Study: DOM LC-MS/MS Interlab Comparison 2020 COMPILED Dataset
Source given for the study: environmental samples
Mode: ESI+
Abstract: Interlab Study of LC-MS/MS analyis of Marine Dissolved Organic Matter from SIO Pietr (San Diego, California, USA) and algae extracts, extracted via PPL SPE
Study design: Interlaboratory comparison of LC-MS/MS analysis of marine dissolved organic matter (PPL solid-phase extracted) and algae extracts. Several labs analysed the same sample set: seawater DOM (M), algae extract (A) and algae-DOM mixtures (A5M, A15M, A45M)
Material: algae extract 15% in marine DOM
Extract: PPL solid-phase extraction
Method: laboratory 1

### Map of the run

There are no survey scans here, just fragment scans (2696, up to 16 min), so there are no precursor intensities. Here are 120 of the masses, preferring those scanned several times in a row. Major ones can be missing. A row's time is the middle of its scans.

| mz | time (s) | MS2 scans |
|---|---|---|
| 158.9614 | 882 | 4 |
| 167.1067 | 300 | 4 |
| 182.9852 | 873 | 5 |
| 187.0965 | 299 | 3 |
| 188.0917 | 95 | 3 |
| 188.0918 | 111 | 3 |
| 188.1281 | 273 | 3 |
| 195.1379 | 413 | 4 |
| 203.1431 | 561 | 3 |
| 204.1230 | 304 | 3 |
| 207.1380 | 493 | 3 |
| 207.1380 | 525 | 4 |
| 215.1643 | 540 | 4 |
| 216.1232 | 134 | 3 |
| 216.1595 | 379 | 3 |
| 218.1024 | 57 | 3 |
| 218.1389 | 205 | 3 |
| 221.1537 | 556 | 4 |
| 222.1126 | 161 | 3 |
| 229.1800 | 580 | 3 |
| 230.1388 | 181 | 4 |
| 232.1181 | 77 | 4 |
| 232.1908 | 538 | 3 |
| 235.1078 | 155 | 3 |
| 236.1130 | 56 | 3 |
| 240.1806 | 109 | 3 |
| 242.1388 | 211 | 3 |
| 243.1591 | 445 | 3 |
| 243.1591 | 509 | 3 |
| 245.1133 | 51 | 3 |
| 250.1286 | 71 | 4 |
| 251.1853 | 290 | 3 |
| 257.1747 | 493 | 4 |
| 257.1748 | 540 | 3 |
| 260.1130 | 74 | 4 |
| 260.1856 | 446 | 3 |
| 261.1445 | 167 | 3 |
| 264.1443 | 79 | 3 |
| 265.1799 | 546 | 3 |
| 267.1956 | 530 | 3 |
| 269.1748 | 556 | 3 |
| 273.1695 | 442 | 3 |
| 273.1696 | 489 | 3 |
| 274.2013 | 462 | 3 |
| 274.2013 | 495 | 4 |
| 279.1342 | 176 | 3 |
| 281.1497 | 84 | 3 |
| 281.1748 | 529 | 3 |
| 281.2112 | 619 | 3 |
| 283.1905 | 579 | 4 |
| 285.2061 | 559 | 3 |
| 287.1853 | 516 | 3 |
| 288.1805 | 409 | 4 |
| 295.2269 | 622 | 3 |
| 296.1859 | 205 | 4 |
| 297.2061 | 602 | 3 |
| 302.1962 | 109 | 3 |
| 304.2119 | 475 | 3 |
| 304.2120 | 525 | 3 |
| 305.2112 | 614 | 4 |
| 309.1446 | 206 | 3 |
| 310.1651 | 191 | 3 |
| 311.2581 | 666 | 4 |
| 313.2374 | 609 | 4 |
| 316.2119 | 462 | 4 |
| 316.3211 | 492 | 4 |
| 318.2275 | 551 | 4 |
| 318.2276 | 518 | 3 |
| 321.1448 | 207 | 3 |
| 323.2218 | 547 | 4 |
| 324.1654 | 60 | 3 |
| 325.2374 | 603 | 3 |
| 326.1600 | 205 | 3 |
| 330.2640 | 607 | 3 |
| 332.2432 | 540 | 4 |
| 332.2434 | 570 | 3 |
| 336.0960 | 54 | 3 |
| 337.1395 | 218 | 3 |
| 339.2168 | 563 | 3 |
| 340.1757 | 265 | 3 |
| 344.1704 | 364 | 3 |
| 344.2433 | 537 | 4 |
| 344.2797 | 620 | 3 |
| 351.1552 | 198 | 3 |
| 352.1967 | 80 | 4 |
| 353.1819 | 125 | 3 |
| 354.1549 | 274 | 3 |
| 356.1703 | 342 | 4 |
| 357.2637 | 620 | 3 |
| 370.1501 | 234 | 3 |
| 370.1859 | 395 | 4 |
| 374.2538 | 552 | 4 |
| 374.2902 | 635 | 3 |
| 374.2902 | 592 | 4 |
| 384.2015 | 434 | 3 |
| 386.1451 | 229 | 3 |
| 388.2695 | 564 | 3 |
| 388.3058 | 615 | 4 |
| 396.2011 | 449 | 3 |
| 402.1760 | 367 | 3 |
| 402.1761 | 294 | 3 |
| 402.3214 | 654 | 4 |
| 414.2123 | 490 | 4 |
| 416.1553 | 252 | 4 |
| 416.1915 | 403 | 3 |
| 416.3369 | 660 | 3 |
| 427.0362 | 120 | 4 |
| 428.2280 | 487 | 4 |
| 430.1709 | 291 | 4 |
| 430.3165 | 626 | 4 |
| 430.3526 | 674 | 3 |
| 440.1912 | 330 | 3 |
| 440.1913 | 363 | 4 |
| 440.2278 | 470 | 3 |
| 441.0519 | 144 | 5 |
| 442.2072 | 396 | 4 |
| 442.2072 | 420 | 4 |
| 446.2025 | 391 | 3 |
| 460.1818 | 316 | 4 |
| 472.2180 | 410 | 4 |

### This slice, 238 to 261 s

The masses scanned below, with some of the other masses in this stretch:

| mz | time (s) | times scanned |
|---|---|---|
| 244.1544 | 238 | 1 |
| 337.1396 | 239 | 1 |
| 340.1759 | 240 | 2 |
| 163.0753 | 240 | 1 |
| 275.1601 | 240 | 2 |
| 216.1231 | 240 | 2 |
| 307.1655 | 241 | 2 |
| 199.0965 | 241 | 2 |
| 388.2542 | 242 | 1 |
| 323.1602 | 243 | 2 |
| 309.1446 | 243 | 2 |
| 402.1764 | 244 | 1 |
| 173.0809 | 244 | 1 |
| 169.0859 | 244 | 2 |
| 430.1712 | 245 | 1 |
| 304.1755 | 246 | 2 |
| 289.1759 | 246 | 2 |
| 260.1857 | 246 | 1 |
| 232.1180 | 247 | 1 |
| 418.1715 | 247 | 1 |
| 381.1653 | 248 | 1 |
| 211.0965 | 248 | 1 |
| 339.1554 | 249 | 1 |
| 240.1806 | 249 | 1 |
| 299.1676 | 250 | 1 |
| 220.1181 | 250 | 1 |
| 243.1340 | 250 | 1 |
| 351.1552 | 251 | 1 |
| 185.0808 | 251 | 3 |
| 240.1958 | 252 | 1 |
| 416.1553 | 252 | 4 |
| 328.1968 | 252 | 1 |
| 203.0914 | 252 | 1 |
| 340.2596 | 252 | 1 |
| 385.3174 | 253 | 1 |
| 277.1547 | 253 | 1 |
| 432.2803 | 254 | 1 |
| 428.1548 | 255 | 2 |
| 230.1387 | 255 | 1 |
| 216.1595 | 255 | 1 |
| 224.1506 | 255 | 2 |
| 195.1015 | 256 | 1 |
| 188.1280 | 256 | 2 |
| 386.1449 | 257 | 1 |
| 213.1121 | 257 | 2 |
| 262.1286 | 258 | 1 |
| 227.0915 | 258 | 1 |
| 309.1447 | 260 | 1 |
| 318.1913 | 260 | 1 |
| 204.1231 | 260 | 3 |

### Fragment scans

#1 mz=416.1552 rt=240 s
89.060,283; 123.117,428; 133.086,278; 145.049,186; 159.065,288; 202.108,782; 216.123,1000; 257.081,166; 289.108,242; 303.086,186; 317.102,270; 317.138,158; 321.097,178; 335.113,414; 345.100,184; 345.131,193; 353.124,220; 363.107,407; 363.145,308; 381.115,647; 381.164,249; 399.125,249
The ion is C18H26NO10+. Confidence 0.97.
Peaks: 363.107 = C18H19O8+ | 353.124 = C17H21O8+ | 335.113 = C17H19O7+ | 321.097 = C16H17O7+ | 317.102 = C17H17O6+ | 303.086 = C16H15O6+ | 289.108 = C16H17O5+ | 257.081 = C15H13O4+ | 216.123 = C10H18NO4+ | 202.108 = C9H16NO4+ | 159.065 = C7H11O4+ | 145.049 = C6H9O4+ | 133.086 = C6H13O3+ | 123.117 = C9H15+ | 89.060 = C4H9O2+

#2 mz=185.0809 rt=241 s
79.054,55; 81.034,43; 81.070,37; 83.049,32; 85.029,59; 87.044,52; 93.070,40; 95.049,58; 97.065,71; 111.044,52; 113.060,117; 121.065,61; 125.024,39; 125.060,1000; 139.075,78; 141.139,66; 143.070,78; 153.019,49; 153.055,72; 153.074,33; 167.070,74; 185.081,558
C9H13O4+; most likely C9H12O4 as [M+H]+. No structure assigned. Confidence 0.82.
Peaks: 185.081 = C9H13O4+ (precursor) | 167.070 = C9H11O3+ | 153.055 = C8H9O3+ | 143.070 = C7H11O3+ | 139.075 = C8H11O2+ | 125.060 = C7H9O2+ | 121.065 = C8H9O+ | 113.060 = C6H9O2+ | 111.044 = C6H7O2+ | 97.065 = C6H9O+ | 95.049 = C6H7O+ | 93.070 = C7H9+ | 87.044 = C4H7O2+ | 85.029 = C4H5O2+ | 81.034 = C5H5O+ | 79.054 = C6H7+

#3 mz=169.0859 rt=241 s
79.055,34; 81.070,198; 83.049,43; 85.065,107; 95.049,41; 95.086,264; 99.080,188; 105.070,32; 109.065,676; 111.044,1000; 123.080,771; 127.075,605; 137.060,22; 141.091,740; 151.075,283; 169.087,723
The ion is C9H13O3+. Confidence 1.00.
Peaks: 169.087 = C9H13O3+ (precursor) | 151.075 = C9H11O2+ | 141.091 = C8H13O2+ | 127.075 = C7H11O2+ | 123.080 = C8H11O+ | 111.044 = C6H7O2+ | 109.065 = C7H9O+ | 99.080 = C6H11O+ | 95.086 = C7H11+ | 95.049 = C6H7O+ | 85.065 = C5H9O+ | 83.049 = C5H7O+ | 81.070 = C6H9+

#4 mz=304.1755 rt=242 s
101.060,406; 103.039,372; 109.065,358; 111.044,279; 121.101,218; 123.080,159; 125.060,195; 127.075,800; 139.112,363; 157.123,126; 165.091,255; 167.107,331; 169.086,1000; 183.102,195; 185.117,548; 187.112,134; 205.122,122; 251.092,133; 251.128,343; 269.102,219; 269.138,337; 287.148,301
C14H26NO6+; most likely C14H22O6 as [M+NH4]+. No structure assigned. Confidence 0.99.
Peaks: 287.148 = C14H23O6+ | 269.138 = C14H21O5+ | 251.128 = C14H19O4+ | 205.122 = C13H17O2+ | 187.112 = C13H15O+ | 185.117 = C10H17O3+ | 183.102 = C10H15O3+ | 169.086 = C9H13O3+ | 167.107 = C10H15O2+ | 165.091 = C10H13O2+ | 157.123 = C9H17O2+ | 139.112 = C9H15O+ | 127.075 = C7H11O2+ | 125.060 = C7H9O2+ | 123.080 = C8H11O+ | 121.101 = C9H13+ | 111.044 = C6H7O2+ | 109.065 = C7H9O+ | 103.039 = C4H7O3+ | 101.060 = C5H9O2+

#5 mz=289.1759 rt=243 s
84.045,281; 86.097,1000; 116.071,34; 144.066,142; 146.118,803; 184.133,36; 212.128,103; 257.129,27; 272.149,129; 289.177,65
C13H25N2O5+; most likely C13H24N2O5 as [M+H]+. No structure assigned. Confidence 1.00. Class: Carboxylic acids and derivatives.
Ranked candidates for C13H24N2O5 [M+H]+: COC(=O)C(N)CCC(=O)NC(CC(C)C)C(=O)OC (in silico) 0.13 | other 0.87
Peaks: 289.177 = C13H25N2O5+ (precursor) | 272.149 = C13H22NO5+ | 212.128 = C11H18NO3+ | 146.118 = C7H16NO2+ | 144.066 = C6H10NO3+ | 86.097 = C5H12N+ | 84.045 = C4H6NO+

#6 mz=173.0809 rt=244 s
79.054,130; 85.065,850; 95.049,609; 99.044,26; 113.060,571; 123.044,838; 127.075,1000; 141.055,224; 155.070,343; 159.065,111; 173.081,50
The ion is C8H13O4+. Confidence 1.00.
Peaks: 173.081 = C8H13O4+ (precursor) | 159.065 = C7H11O4+ | 155.070 = C8H11O3+ | 141.055 = C7H9O3+ | 127.075 = C7H11O2+ | 123.044 = C7H7O2+ | 113.060 = C6H9O2+ | 95.049 = C6H7O+ | 85.065 = C5H9O+ | 79.054 = C6H7+

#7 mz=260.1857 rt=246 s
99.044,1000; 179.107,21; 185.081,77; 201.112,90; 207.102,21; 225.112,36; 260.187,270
The ion is C13H26NO4+. Confidence 1.00.
Ranked candidates for C13H26NO4 [M]+: [4-carboxy-3-(3-methylbutanoyloxy)butyl]-trimethylazanium, CC(C)CC(=O)OC(CC[N+](C)(C)C)CC(=O)O 0.08 | (4-carboxy-3-pentanoyloxybutyl)-trimethylazanium, CCCCC(=O)OC(CC[N+](C)(C)C)CC(=O)O 0.05 | other 0.87
Peaks: 260.187 = C13H26NO4+ (precursor) | 201.112 = C10H17O4+ | 99.044 = C5H7O2+

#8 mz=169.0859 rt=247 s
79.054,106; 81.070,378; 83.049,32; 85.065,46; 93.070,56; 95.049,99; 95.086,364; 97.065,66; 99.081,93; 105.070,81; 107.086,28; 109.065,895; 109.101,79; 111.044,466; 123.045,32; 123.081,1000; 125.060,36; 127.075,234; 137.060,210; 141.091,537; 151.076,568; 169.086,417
The ion is C9H13O3+. Confidence 1.00.
Peaks: 169.086 = C9H13O3+ (precursor) | 151.076 = C9H11O2+ | 141.091 = C8H13O2+ | 137.060 = C8H9O2+ | 127.075 = C7H11O2+ | 123.081 = C8H11O+ | 111.044 = C6H7O2+ | 109.065 = C7H9O+ | 105.070 = C8H9+ | 99.081 = C6H11O+ | 97.065 = C6H9O+ | 95.086 = C7H11+ | 95.049 = C6H7O+ | 93.070 = C7H9+ | 85.065 = C5H9O+ | 81.070 = C6H9+ | 79.054 = C6H7+

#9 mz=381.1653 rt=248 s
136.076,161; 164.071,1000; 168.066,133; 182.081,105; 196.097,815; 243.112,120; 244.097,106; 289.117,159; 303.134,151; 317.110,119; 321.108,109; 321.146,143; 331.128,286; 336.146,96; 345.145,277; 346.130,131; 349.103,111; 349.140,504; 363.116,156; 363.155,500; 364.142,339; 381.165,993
The ion is C18H25N2O7+. Confidence 0.91.
Peaks: 381.165 = C18H25N2O7+ (precursor) | 363.155 = C18H23N2O6+ | 349.140 = C17H21N2O6+ | 345.145 = C18H21N2O5+ | 331.128 = C17H19N2O5+ | 321.146 = C16H21N2O5+ | 321.108 = C15H17N2O6+ | 303.134 = C16H19N2O4+ | 244.097 = C14H14NO3+ | 243.112 = C14H15N2O2+ | 196.097 = C10H14NO3+ | 182.081 = C9H12NO3+ | 168.066 = C8H10NO3+ | 164.071 = C9H10NO2+ | 136.076 = C8H10NO+

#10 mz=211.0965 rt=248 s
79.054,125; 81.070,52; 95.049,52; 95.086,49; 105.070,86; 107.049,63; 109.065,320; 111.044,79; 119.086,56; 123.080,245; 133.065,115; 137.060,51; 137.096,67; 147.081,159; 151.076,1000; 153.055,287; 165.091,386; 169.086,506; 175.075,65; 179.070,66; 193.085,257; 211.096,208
C11H15O4+; most likely C11H14O4 as [M+H]+. No structure assigned. Confidence 0.79.
Peaks: 211.096 = C11H15O4+ (precursor) | 193.085 = C11H13O3+ | 179.070 = C10H11O3+ | 175.075 = C11H11O2+ | 169.086 = C9H13O3+ | 165.091 = C10H13O2+ | 153.055 = C8H9O3+ | 151.076 = C9H11O2+ | 147.081 = C10H11O+ | 137.096 = C9H13O+ | 137.060 = C8H9O2+ | 133.065 = C9H9O+ | 123.080 = C8H11O+ | 119.086 = C9H11+ | 111.044 = C6H7O2+ | 109.065 = C7H9O+ | 107.049 = C7H7O+ | 105.070 = C8H9+ | 95.086 = C7H11+ | 95.049 = C6H7O+ | 81.070 = C6H9+ | 79.054 = C6H7+

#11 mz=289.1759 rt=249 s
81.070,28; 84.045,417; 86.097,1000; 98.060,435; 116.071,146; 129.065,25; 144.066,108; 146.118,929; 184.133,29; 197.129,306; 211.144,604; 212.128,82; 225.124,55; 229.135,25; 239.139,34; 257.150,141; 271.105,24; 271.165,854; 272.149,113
C13H25N2O5+; most likely C13H24N2O5 as [M+H]+. No structure assigned. Confidence 0.99. Class: Carboxylic acids and derivatives.
Ranked candidates for C13H24N2O5 [M+H]+: COC(=O)CCC(N)C(=O)NC(CC(C)C)C(=O)OC (in silico) 0.13 | other 0.87
Peaks: 272.149 = C13H22NO5+ | 271.165 = C13H23N2O4+ | 257.150 = C12H21N2O4+ | 225.124 = C11H17N2O3+ | 212.128 = C11H18NO3+ | 211.144 = C11H19N2O2+ | 197.129 = C10H17N2O2+ | 146.118 = C7H16NO2+ | 144.066 = C6H10NO3+ | 116.071 = C5H10NO2+ | 98.060 = C5H8NO+ | 86.097 = C5H12N+ | 84.045 = C4H6NO+

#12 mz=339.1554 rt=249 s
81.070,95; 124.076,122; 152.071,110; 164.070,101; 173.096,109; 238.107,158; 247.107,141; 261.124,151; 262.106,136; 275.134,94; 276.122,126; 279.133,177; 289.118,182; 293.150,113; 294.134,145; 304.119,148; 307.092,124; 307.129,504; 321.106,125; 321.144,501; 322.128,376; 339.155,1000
The ion is C16H23N2O6+. Confidence 0.98.
Peaks: 339.155 = C16H23N2O6+ (precursor) | 322.128 = C16H20NO6+ | 321.144 = C16H21N2O5+ | 307.129 = C15H19N2O5+ | 294.134 = C15H20NO5+ | 293.150 = C15H21N2O4+ | 289.118 = C15H17N2O4+ | 279.133 = C14H19N2O4+ | 276.122 = C15H18NO4+ | 261.124 = C14H17N2O3+ | 247.107 = C13H15N2O3+ | 238.107 = C12H16NO4+ | 173.096 = C12H13O+ | 164.070 = C9H10NO2+ | 152.071 = C8H10NO2+ | 124.076 = C7H10NO+ | 81.070 = C6H9+

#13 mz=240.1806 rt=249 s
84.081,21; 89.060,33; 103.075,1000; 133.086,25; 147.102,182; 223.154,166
[M+NH4]+ of C10H22O5: Tetraglyme, COCCOCCOCCOCCOC. Confidence 0.97. Class: Organooxygen compounds.
Ranked candidates for C10H22O5 [M+NH4]+: Tetraglyme, COCCOCCOCCOCCOC 0.97 | other 0.03
Peaks: 223.154 = C10H23O5+ | 147.102 = C7H15O3+ | 103.075 = C5H11O2+

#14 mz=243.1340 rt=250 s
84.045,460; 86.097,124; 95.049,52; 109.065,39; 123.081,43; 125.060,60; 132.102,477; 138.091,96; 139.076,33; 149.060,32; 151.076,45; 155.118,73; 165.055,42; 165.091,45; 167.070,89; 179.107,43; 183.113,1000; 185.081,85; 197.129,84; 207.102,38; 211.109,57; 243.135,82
The ion is C11H19N2O4+. Confidence 1.00. Class: Carboxylic acids and derivatives.
Peaks: 243.135 = C11H19N2O4+ (precursor) | 211.109 = C10H15N2O3+ | 197.129 = C10H17N2O2+ | 185.081 = C9H13O4+ | 183.113 = C9H15N2O2+ | 167.070 = C9H11O3+ | 165.091 = C10H13O2+ | 165.055 = C9H9O3+ | 155.118 = C8H15N2O+ | 151.076 = C9H11O2+ | 138.091 = C8H12NO+ | 132.102 = C6H14NO2+ | 125.060 = C7H9O2+ | 123.081 = C8H11O+ | 95.049 = C6H7O+ | 86.097 = C5H12N+ | 84.045 = C4H6NO+

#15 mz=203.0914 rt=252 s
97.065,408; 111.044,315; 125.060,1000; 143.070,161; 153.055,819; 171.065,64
C9H15O5+; most likely C9H14O5 as [M+H]+. No structure assigned. Confidence 0.92.
Peaks: 171.065 = C8H11O4+ | 153.055 = C8H9O3+ | 143.070 = C7H11O3+ | 125.060 = C7H9O2+ | 111.044 = C6H7O2+ | 97.065 = C6H9O+

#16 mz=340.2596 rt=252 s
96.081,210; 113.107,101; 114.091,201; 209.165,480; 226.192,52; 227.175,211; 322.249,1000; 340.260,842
The ion is C18H34N3O3+. Confidence 0.99. Class: Lactams.
Peaks: 340.260 = C18H34N3O3+ (precursor) | 322.249 = C18H32N3O2+ | 227.175 = C12H23N2O2+ | 226.192 = C12H24N3O+ | 209.165 = C12H21N2O+ | 114.091 = C6H12NO+ | 113.107 = C6H13N2+ | 96.081 = C6H10N+

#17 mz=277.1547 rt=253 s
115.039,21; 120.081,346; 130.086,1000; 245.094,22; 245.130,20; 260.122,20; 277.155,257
C15H21N2O3+; most likely C15H20N2O3 as [M+H]+. No structure assigned. Confidence 0.86. Class: Carboxylic acids and derivatives.
Peaks: 277.155 = C15H21N2O3+ (precursor) | 130.086 = C6H12NO2+ | 120.081 = C8H10N+

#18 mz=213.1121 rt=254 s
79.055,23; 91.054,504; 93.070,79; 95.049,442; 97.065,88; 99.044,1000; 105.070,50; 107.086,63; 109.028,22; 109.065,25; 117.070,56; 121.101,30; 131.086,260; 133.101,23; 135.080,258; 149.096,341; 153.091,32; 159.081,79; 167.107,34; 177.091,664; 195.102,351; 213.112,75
The ion is C11H17O4+. Confidence 1.00.
Peaks: 213.112 = C11H17O4+ (precursor) | 195.102 = C11H15O3+ | 177.091 = C11H13O2+ | 159.081 = C11H11O+ | 149.096 = C10H13O+ | 135.080 = C9H11O+ | 131.086 = C10H11+ | 117.070 = C9H9+ | 107.086 = C8H11+ | 105.070 = C8H9+ | 99.044 = C5H7O2+ | 97.065 = C6H9O+ | 95.049 = C6H7O+ | 93.070 = C7H9+ | 91.054 = C7H7+

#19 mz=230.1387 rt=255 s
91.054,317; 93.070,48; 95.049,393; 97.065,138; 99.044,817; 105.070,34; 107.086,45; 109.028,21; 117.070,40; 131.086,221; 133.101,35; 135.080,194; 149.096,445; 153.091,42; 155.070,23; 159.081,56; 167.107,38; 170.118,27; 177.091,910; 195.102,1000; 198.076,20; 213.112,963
C11H20NO4+; most likely C11H16O4 as [M+NH4]+. No structure assigned. Confidence 0.97. Class: Lactones.
Ranked candidates for C11H16O4 [M+NH4]+: 1-(2-methyl-5-oxooxolan-2-yl)hexane-2,5-dione, CC(=O)CCC(=O)CC1(C)CCC(=O)O1 0.44 | 5-(3-oxobutyl)-5-(2-oxopropyl)oxolan-2-one, CC(=O)CCC1(CC(C)=O)CCC(=O)O1 0.14 | C=C1CC(C(C)=O)C(C)(CCC(=O)O)O1 0.05 | 4-[(2-methyl-5-oxooxolan-2-yl)methyl]pent-4-enoic acid, C=C(CCC(=O)O)CC1(C)CCC(=O)O1 0.04 | other 0.33
Peaks: 213.112 = C11H17O4+ | 195.102 = C11H15O3+ | 177.091 = C11H13O2+ | 159.081 = C11H11O+ | 153.091 = C9H13O2+ | 149.096 = C10H13O+ | 135.080 = C9H11O+ | 131.086 = C10H11+ | 107.086 = C8H11+ | 99.044 = C5H7O2+ | 97.065 = C6H9O+ | 95.049 = C6H7O+ | 93.070 = C7H9+ | 91.054 = C7H7+

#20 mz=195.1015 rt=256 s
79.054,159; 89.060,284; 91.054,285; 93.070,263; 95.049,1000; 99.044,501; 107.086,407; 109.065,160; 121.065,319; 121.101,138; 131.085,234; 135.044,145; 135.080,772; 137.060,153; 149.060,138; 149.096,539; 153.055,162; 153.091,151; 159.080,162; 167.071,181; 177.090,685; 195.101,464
Elutes with scan 19, and together they fit one molecule, C11H16O4, as [M+NH4]+ there and [M+H-H2O]+ here. That would make the ion C11H15O3+.
Peaks: 195.101 = C11H15O3+ (precursor) | 177.090 = C11H13O2+ | 167.071 = C9H11O3+ | 159.080 = C11H11O+ | 153.091 = C9H13O2+ | 153.055 = C8H9O3+ | 149.096 = C10H13O+ | 149.060 = C9H9O2+ | 137.060 = C8H9O2+ | 135.080 = C9H11O+ | 135.044 = C8H7O2+ | 131.085 = C10H11+ | 121.101 = C9H13+ | 121.065 = C8H9O+ | 109.065 = C7H9O+ | 107.086 = C8H11+ | 99.044 = C5H7O2+ | 95.049 = C6H7O+ | 93.070 = C7H9+ | 91.054 = C7H7+ | 79.054 = C6H7+

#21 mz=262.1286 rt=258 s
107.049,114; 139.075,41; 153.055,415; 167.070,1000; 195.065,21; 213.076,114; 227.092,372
C11H20NO6+; most likely C11H16O6 as [M+NH4]+. No structure assigned. Confidence 0.99.
Peaks: 227.092 = C11H15O5+ | 213.076 = C10H13O5+ | 167.070 = C9H11O3+ | 153.055 = C8H9O3+ | 139.075 = C8H11O2+ | 107.049 = C7H7O+

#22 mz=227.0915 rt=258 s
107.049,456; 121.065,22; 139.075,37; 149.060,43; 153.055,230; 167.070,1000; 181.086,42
Elutes with scan 21, and the two masses fit one molecule, C11H16O6, as [M+NH4]+ there and [M+H-H2O]+ here. The ion is then C11H15O5+.
Peaks: 181.086 = C10H13O3+ | 167.070 = C9H11O3+ | 153.055 = C8H9O3+ | 149.060 = C9H9O2+ | 107.049 = C7H7O+

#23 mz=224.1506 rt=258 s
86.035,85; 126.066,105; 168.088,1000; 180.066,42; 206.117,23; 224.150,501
The ion is C10H18N5O+. Confidence 1.00. Class: Triazines.
Peaks: 224.150 = C10H18N5O+ (precursor) | 168.088 = C6H10N5O+ | 126.066 = C5H8N3O+

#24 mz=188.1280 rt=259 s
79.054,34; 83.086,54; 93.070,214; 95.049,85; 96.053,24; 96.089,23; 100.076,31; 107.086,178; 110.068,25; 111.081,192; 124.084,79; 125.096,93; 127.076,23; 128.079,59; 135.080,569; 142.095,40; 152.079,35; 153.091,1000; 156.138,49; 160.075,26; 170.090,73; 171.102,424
C9H18NO3+; most likely C9H14O3 as [M+NH4]+. No structure assigned. Confidence 0.95. Class: Lactones.
Ranked candidates for C9H14O3 [M+NH4]+: 5-(4-oxopentyl)oxolan-2-one, CC(=O)CCCC1CCC(=O)O1 0.22 | 6-(3-oxobutyl)oxan-2-one, CC(=O)CCC1CCCC(=O)O1 0.04 | other 0.74
Peaks: 171.102 = C9H15O3+ | 153.091 = C9H13O2+ | 135.080 = C9H11O+ | 125.096 = C8H13O+ | 111.081 = C7H11O+ | 107.086 = C8H11+ | 95.049 = C6H7O+ | 93.070 = C7H9+ | 83.086 = C6H11+

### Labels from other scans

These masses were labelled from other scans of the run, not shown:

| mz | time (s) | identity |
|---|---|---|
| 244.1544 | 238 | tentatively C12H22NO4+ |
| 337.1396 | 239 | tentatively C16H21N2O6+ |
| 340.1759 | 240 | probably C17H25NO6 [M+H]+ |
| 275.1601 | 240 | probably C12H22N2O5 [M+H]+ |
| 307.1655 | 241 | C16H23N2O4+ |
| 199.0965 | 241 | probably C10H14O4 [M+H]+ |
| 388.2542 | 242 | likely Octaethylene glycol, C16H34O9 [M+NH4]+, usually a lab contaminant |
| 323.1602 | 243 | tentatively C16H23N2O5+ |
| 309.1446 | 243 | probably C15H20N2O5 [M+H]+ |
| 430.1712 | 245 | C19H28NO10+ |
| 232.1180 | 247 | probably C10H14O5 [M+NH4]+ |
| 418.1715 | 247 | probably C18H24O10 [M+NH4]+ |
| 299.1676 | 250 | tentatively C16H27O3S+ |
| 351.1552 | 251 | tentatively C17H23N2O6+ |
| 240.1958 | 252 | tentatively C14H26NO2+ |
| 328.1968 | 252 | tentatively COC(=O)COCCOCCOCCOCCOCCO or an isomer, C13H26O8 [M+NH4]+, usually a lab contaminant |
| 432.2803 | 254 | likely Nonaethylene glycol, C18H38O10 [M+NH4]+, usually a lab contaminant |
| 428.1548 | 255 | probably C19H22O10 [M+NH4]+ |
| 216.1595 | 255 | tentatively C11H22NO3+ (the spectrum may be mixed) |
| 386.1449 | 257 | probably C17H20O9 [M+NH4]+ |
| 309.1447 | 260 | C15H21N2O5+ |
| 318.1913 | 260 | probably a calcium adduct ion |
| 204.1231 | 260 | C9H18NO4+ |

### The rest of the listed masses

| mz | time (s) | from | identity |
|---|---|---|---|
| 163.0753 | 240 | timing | probably [M+H-2H2O]+ of the molecule that gives 199.0965 (C10H14O4) |
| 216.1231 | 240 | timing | probably [M+NH4]+ of the molecule that gives 199.0965 (C10H14O4) |
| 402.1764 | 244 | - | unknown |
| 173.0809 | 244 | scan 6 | C8H13O4+ |
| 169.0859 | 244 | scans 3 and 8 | C9H13O3+ |
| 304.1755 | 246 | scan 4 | probably C14H22O6 [M+NH4]+ |
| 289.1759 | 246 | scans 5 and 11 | probably C13H24N2O5 [M+H]+ |
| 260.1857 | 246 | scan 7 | C13H26NO4+ |
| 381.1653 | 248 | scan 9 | C18H25N2O7+ |
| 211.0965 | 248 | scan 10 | probably C11H14O4 [M+H]+ |
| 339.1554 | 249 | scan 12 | C16H23N2O6+ |
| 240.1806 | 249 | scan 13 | Tetraglyme, C10H22O5 [M+NH4]+, usually a lab contaminant |
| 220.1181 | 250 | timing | probably [M+NH4]+ of the molecule that gives 203.0914 (C9H14O5) |
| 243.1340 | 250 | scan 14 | C11H19N2O4+ |
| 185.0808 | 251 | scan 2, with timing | probably [M+H-H2O]+ of the molecule that gives 203.0914 (C9H14O5) |
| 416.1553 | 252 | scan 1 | C18H26NO10+ |
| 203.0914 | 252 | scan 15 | probably C9H14O5 [M+H]+ |
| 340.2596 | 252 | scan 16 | C18H34N3O3+ |
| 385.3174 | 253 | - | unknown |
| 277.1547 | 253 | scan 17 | probably C15H20N2O3 [M+H]+ |
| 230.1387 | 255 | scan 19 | probably C11H16O4 [M+NH4]+ |
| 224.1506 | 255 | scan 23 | C10H18N5O+ |
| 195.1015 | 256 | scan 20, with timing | probably [M+H-H2O]+ of the molecule that gives 230.1387 (C11H16O4) |
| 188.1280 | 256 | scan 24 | probably C9H14O3 [M+NH4]+ |
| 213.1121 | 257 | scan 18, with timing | probably [M+H]+ of the molecule that gives 230.1387 (C11H16O4) |
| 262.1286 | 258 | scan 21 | probably C11H16O6 [M+NH4]+ |
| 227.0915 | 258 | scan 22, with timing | probably [M+H-H2O]+ of the molecule that gives 262.1286 (C11H16O6) |

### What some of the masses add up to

- At 241 s, 3 masses probably come from one molecule, C10H14O4: 199.0965 [M+H]+, 216.1231 [M+NH4]+ and 163.0753 [M+H-2H2O]+.
- At 252 s, 3 masses probably come from one molecule, C9H14O5: 203.0914 [M+H]+, 220.1181 [M+NH4]+ and 185.0808 [M+H-H2O]+.
- At 255 s, 3 masses probably come from one molecule, C11H16O4: 230.1387 [M+NH4]+, 213.1121 [M+H]+ and 195.1015 [M+H-H2O]+.
- At 258 s, 2 masses probably come from one molecule, C11H16O6: 262.1286 [M+NH4]+ and 227.0915 [M+H-H2O]+.